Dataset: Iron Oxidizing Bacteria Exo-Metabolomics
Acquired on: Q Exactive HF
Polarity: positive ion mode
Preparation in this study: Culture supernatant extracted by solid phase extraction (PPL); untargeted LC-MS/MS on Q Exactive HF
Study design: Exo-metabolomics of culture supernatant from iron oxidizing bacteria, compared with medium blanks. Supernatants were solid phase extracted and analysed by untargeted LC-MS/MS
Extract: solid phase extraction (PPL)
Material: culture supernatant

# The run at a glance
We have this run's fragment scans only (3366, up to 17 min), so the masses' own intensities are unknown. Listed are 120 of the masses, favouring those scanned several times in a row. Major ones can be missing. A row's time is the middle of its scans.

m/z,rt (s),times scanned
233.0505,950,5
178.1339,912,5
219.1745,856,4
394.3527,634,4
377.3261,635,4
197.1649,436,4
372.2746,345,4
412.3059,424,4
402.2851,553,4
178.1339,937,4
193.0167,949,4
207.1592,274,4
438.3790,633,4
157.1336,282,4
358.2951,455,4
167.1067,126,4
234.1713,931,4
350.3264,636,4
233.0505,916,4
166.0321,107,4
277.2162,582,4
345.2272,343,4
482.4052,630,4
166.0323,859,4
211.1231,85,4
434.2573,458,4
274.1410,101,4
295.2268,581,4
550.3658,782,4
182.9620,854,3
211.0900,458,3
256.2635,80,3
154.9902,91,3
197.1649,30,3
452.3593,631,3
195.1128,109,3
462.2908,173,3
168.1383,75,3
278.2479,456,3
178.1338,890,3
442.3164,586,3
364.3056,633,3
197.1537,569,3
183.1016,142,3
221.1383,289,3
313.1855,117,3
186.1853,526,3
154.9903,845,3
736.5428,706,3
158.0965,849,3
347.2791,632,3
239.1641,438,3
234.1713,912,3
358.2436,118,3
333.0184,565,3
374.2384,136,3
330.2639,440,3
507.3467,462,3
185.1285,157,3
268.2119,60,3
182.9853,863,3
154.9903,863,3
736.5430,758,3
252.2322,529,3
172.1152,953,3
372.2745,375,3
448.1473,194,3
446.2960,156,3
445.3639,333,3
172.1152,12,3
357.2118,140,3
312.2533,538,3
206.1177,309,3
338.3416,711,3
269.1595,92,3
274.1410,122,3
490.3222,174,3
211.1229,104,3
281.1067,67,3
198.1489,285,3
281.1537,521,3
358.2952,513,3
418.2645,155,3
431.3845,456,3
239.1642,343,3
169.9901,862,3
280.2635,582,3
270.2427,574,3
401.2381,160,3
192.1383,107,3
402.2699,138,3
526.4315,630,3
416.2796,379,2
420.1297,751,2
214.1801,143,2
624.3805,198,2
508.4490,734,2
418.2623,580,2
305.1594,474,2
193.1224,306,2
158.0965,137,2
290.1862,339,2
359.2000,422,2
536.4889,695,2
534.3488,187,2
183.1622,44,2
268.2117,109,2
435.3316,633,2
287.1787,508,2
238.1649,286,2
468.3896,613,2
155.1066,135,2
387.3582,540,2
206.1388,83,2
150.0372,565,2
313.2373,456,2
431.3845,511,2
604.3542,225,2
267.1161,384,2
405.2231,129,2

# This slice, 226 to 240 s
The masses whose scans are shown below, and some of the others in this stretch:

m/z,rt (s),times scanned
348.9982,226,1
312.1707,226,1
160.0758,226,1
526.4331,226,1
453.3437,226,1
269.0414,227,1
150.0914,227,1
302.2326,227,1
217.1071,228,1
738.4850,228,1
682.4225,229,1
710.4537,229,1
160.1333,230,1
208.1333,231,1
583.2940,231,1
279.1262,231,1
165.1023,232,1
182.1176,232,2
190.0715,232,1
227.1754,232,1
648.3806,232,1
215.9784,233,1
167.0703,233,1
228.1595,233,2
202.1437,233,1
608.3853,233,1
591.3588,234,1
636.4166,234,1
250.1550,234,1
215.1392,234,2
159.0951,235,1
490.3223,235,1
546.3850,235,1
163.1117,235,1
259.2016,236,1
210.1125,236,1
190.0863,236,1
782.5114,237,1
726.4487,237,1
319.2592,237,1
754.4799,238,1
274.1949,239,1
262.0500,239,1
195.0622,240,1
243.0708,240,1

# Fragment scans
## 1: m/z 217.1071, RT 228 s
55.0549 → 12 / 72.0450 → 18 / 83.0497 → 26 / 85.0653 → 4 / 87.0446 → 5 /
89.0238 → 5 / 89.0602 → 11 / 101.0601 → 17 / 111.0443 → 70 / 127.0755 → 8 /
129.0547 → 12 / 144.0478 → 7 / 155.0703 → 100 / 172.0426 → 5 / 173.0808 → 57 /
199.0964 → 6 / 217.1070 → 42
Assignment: Ion formula C10H17O5+; adduct and structure open. Estimated probability 0.90.
Peaks:
217.1070 = C10H17O5+ (precursor)
199.0964 = C10H15O4+
173.0808 = C8H13O4+
155.0703 = C8H11O3+
129.0547 = C6H9O3+
127.0755 = C7H11O2+
111.0443 = C6H7O2+
101.0601 = C5H9O2+
89.0602 = C4H9O2+
89.0238 = C3H5O3+
87.0446 = C4H7O2+
85.0653 = C5H9O+
83.0497 = C5H7O+
55.0549 = C4H7+

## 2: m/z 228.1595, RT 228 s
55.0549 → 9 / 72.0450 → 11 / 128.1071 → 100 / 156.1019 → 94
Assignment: Ion formula C12H22NO3+; adduct and structure open. Estimated probability 1.00.
Peaks:
156.1019 = C8H14NO2+
128.1071 = C7H14NO+
72.0450 = C3H6NO+
55.0549 = C4H7+

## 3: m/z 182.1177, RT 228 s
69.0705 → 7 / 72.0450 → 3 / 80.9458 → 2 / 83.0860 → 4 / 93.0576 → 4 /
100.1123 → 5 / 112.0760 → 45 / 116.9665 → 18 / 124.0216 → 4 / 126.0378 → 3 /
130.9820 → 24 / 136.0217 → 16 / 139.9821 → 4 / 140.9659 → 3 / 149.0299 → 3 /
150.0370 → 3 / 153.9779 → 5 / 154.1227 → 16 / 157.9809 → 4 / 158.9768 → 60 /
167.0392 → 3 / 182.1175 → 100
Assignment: C10H16NO2+; most likely C10H15NO2 as [M+H]+. No structure assigned.

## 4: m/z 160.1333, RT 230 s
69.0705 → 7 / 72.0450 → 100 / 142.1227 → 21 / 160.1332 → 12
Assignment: Ion formula C8H18NO2+; adduct and structure open. Estimated probability 1.00.
Peaks:
160.1332 = C8H18NO2+ (precursor)
142.1227 = C8H16NO+
72.0450 = C3H6NO+
69.0705 = C5H9+

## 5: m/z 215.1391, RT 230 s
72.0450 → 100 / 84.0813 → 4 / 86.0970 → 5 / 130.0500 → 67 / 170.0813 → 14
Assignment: Ion formula C10H19N2O3+; adduct and structure open. Estimated probability 0.96.
Peaks:
170.0813 = C8H12NO3+
130.0500 = C5H8NO3+
86.0970 = C5H12N+
84.0813 = C5H10N+
72.0450 = C3H6NO+

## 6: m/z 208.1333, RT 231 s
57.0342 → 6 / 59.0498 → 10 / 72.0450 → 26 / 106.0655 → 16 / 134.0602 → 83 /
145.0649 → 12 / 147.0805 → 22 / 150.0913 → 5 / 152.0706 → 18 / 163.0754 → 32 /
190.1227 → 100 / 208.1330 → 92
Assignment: Ion formula C12H18NO2+; adduct and structure open. Estimated probability 0.99.
Peaks:
208.1330 = C12H18NO2+ (precursor)
190.1227 = C12H16NO+
163.0754 = C10H11O2+
152.0706 = C8H10NO2+
150.0913 = C9H12NO+
147.0805 = C10H11O+
145.0649 = C10H9O+
134.0602 = C8H8NO+
106.0655 = C7H8N+
72.0450 = C3H6NO+
59.0498 = C3H7O+
57.0342 = C3H5O+

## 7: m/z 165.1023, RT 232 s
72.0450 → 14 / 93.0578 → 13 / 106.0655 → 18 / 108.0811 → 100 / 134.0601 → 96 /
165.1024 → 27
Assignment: C9H13N2O+; most likely C9H12N2O as [M+H]+. No structure assigned. Estimated probability 0.96.
Peaks:
165.1024 = C9H13N2O+ (precursor)
134.0601 = C8H8NO+
108.0811 = C7H10N+
106.0655 = C7H8N+
93.0578 = C6H7N+•
72.0450 = C3H6NO+
Possible structures for C9H12N2O [M+H]+ (probability):
1,3-dimethyl-1-phenylurea, CNC(=O)N(C)c1ccccc1 (0.24)
other (0.76)

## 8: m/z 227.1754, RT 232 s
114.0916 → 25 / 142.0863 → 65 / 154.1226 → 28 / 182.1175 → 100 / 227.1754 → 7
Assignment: C12H23N2O2+; most likely C12H22N2O2 as [M+H]+. No structure assigned. Estimated probability 0.94.
Peaks:
227.1754 = C12H23N2O2+ (precursor)
182.1175 = C10H16NO2+
154.1226 = C9H16NO+
142.0863 = C7H12NO2+
114.0916 = C6H12NO+

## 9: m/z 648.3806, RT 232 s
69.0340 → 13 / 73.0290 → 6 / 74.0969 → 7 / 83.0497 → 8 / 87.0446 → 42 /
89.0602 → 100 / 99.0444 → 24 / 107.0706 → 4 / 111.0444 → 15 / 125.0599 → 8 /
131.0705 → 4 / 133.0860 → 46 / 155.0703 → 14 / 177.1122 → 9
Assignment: C28H58NO15+; most likely C28H54O15 as [M+NH4]+. No structure assigned. Estimated probability 0.95.
Peaks:
177.1122 = C8H17O4+
155.0703 = C8H11O3+
133.0860 = C6H13O3+
131.0705 = C6H11O3+
125.0599 = C7H9O2+
111.0444 = C6H7O2+
107.0706 = C4H11O3+
99.0444 = C5H7O2+
89.0602 = C4H9O2+
87.0446 = C4H7O2+
83.0497 = C5H7O+
73.0290 = C3H5O2+
69.0340 = C4H5O+
Possible structures for C28H54O15 [M+NH4]+ (probability):
OCCOCCOCCOCCOCCOCCOC1COC2C(OCCOCCOCCOCCOCCO)COC12 (in silico) (0.14)
other (0.86)

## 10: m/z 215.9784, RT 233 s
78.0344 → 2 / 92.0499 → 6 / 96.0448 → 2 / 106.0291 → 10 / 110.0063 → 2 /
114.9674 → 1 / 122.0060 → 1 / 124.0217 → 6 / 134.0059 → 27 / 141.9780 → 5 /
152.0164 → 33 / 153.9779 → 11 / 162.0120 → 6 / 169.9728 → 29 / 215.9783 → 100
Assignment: 2-Benzothiazolesulfonic acid, C7H5NO3S2, [M+H]+, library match (level 2). SMILES c12ccccc1sc(S(=O)(=O)O)n2. Compound class: Organoheterocyclic compounds / Benzothiazoles.
Peaks:
215.9783 = C7H6NO3S2+ (precursor)
169.9728 = C6H4NOS2+
153.9779 = C6H4NS2+
152.0164 = C7H6NOS+
141.9780 = C5H4NS2+
134.0059 = C7H4NS+ from *c1nc2ccccc2s1
124.0217 = C6H6NS+
122.0060 = C6H4NS+
114.9674 = C4H3S2+
110.0063 = C5H4NS+
106.0291 = C6H4NO+
96.0448 = C5H6NO+
92.0499 = C6H6N+
78.0344 = C5H4N+

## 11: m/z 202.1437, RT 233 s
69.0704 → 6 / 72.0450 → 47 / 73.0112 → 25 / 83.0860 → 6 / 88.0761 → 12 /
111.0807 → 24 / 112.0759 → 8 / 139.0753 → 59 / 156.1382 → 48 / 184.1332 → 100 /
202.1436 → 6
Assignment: C10H20NO3+; most likely C10H19NO3 as [M+H]+. No structure assigned. Estimated probability 0.87.
Peaks:
202.1436 = C10H20NO3+ (precursor)
184.1332 = C10H18NO2+
156.1382 = C9H18NO+
139.0753 = C8H11O2+
112.0759 = C6H10NO+
111.0807 = C7H11O+
88.0761 = C4H10NO+
83.0860 = C6H11+
72.0450 = C3H6NO+
69.0704 = C5H9+
Possible structures for C10H19NO3 [M+H]+ (probability):
8-(dimethylamino)-8-oxooctanoic acid, CN(C)C(=O)CCCCCCC(=O)O (in silico) (0.19)
other (0.81)

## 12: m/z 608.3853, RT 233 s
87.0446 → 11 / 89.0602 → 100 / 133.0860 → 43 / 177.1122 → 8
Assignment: [M+NH4]+ of C26H54O14: HO-PEG13-OH, OCCOCCOCCOCCOCCOCCOCCOCCOCCOCCOCCOCCOCCO. Estimated probability 0.97. Likely class: Organooxygen compounds.
Peaks:
177.1122 = C8H17O4+ from *CCOCCOCCOCCO
133.0860 = C6H13O3+ from *CCOCCOCCO
89.0602 = C4H9O2+ from *CCOCCO
87.0446 = C4H7O2+
Possible structures for C26H54O14 [M+NH4]+ (probability):
HO-PEG13-OH, OCCOCCOCCOCCOCCOCCOCCOCCOCCOCCOCCOCCOCCO (0.97)
other (0.03)

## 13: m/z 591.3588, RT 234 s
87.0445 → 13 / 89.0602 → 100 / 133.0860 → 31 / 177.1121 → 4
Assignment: Elutes with scan 12, and the two masses fit one molecule, C26H54O14, as [M+NH4]+ there and [M+H]+ here. Formula C26H54O14, ion [M+H]+. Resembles HO-PEG13-OH (OCCOCCOCCOCCOCCOCCOCCOCCOCCOCCOCCOCCOCCO) but not peak for peak; possibly an isomer.
Peaks:
177.1121 = C8H17O4+
133.0860 = C6H13O3+
89.0602 = C4H9O2+
87.0445 = C4H7O2+

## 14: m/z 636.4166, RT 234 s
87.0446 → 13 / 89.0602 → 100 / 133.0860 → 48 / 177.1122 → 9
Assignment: C28H62NO14+; most likely C28H58O14 as [M+NH4]+. No structure assigned. Estimated probability 0.94. Likely class: Organooxygen compounds.
Peaks:
177.1122 = C8H17O4+
133.0860 = C6H13O3+
89.0602 = C4H9O2+
87.0446 = C4H7O2+
Possible structures for C28H58O14 [M+NH4]+ (probability):
CCOCCOCCOCCOCCOCCOCCOCCOCCOCCOCCOCCOCCOCCO (0.19)
OCCOCCOCCOCCOCCOCCOCCCCOCCOCCOCCOCCOCCOCCO (in silico) (0.13)
other (0.68)

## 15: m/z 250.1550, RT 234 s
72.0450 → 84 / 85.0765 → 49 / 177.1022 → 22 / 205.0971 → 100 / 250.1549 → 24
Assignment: Ion formula C13H20N3O2+; adduct and structure open. Estimated probability 0.98.
Peaks:
250.1549 = C13H20N3O2+ (precursor)
205.0971 = C11H13N2O2+
177.1022 = C10H13N2O+
85.0765 = C4H9N2+
72.0450 = C3H6NO+

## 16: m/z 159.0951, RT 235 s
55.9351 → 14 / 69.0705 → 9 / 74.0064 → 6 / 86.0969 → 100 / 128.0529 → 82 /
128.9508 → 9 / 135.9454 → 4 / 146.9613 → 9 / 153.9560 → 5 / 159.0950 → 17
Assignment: C7H15N2S+; most likely C7H14N2S as [M+H]+. No structure assigned. Estimated probability 0.99.
Peaks:
159.0950 = C7H15N2S+ (precursor)
128.0529 = C6H10NS+
86.0969 = C5H12N+
74.0064 = C2H4NS+
69.0705 = C5H9+
Possible structures for C7H14N2S [M+H]+ (probability):
N-methylpiperidine-1-carbothioamide, CNC(=S)N1CCCCC1 (0.46)
other (0.54)

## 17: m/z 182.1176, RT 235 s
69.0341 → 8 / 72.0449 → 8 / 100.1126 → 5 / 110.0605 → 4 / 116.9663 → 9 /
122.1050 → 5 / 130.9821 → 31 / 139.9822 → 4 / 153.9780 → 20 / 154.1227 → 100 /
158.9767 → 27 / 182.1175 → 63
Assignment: Ion formula C10H16NO2+; adduct and structure open. Estimated probability 0.99.
Peaks:
182.1175 = C10H16NO2+ (precursor)
154.1227 = C9H16NO+
110.0605 = C6H8NO+
100.1126 = C6H14N+
72.0449 = C3H6NO+
69.0341 = C4H5O+
Possible structures for C10H15NO2 [M+H]+ (probability):
ethypicone, CCC1(CC)C(=O)NC=C(C)C1=O (0.16)
2-ethenyl-4-pentyl-4H-1,3-oxazol-5-one, C=CC1=NC(CCCCC)C(=O)O1 (0.03)
CC1CC(C)C2=C1OCC(=O)N2C (0.03)
other (0.78)

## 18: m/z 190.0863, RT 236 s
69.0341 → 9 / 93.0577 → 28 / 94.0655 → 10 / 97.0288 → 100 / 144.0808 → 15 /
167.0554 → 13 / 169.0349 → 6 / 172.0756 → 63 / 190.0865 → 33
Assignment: C11H12NO2+; most likely C11H11NO2 as [M+H]+. No structure assigned. Estimated probability 0.91.
Peaks:
190.0865 = C11H12NO2+ (precursor)
172.0756 = C11H10NO+
144.0808 = C10H10N+
97.0288 = C5H5O2+
94.0655 = C6H8N+
93.0577 = C6H7N+•
69.0341 = C4H5O+
Possible structures for C11H11NO2 [M+H]+ (probability):
4-(anilinomethyl)-2H-furan-5-one, O=C1OCC=C1CNc1ccccc1 (0.10)
other (0.90)

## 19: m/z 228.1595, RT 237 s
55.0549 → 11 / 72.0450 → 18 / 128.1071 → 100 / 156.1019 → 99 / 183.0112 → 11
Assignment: C12H22NO3+; most likely C12H21NO3 as [M+H]+. No structure assigned. Estimated probability 0.86.
Peaks:
156.1019 = C8H14NO2+
128.1071 = C7H14NO+
72.0450 = C3H6NO+
55.0549 = C4H7+

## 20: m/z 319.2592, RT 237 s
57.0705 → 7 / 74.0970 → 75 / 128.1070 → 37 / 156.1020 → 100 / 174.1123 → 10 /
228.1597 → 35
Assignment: Ion formula probably C16H35N2O4+. Estimated probability 0.72.
Peaks:
174.1123 = C8H16NO3+
156.1020 = C8H14NO2+
128.1070 = C7H14NO+
74.0970 = C4H12N+
57.0705 = C4H9+

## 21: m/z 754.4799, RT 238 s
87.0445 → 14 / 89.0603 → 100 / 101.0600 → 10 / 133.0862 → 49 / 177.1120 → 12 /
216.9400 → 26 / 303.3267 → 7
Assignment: Tentatively OCCCOCCOCCOCCOCCOCCOCCOCCOCCOCCOCCOCCOCCOCCOCCOCCO or a related isomer (C33H68O17, [M+NH4]+). Estimated probability 0.51.
Peaks:
177.1120 = C8H17O4+
133.0862 = C6H13O3+
101.0600 = C5H9O2+
89.0603 = C4H9O2+
87.0445 = C4H7O2+

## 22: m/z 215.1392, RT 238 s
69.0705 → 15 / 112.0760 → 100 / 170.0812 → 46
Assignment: C10H19N2O3+; most likely C10H18N2O3 as [M+H]+. No structure assigned. Estimated probability 0.80.
Peaks:
170.0812 = C8H12NO3+
112.0760 = C6H10NO+
69.0705 = C5H9+

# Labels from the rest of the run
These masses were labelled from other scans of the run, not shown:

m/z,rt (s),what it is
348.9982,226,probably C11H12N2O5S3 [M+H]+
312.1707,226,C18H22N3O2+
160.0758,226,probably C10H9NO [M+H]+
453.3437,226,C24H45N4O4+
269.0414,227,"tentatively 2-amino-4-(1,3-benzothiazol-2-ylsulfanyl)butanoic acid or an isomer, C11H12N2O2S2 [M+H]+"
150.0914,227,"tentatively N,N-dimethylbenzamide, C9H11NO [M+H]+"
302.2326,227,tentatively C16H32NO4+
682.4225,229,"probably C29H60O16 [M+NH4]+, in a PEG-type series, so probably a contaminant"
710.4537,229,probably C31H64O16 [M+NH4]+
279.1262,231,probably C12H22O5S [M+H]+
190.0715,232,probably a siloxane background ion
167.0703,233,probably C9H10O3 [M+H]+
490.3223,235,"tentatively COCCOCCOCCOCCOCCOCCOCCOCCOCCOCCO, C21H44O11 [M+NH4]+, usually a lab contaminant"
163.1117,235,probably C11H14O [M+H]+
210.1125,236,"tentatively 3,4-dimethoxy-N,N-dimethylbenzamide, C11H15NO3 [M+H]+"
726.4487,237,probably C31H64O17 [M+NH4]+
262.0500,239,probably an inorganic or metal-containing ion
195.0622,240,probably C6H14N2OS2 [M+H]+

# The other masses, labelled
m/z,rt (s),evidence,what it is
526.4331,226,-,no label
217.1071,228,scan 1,C10H17O5+
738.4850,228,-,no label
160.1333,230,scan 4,C8H18NO2+
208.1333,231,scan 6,C12H18NO2+
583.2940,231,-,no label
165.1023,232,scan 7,probably C9H12N2O [M+H]+
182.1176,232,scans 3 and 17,probably C10H15NO2 [M+H]+
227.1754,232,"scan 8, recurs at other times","probably C12H22N2O2 [M+H]+ (perhaps background, or a peak's tail)"
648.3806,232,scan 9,"probably C28H54O15 [M+NH4]+, in a PEG-type series, so probably a contaminant"
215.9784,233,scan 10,"putatively 2-Benzothiazolesulfonic acid, C7H5NO3S2 [M+H]+, usually a lab contaminant"
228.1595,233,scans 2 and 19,probably C12H21NO3 [M+H]+
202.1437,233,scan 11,probably C10H19NO3 [M+H]+
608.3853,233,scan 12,"HO-PEG13-OH, C26H54O14 [M+NH4]+, usually a lab contaminant"
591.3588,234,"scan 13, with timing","probably [M+H]+ of the molecule that gives 608.3853 (HO-PEG13-OH), usually a lab contaminant"
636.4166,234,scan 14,"probably C28H58O14 [M+NH4]+, in a PEG-type series, so probably a contaminant"
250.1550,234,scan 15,C13H20N3O2+
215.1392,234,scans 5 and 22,probably C10H18N2O3 [M+H]+
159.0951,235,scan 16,probably C7H14N2S [M+H]+
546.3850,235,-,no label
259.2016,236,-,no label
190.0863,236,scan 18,probably C11H11NO2 [M+H]+
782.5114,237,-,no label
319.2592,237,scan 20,tentatively C16H35N2O4+
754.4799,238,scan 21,"tentatively OCCCOCCOCCOCCOCCOCCOCCOCCOCCOCCOCCOCCOCCOCCOCCOCCO or an isomer, C33H68O17 [M+NH4]+, usually a lab contaminant"
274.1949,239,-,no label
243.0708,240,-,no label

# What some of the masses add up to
- At 233 s, 2 masses probably come from one molecule, HO-PEG13-OH (C26H54O14), usually a lab contaminant: 608.3853 [M+NH4]+ and 591.3588 [M+H]+.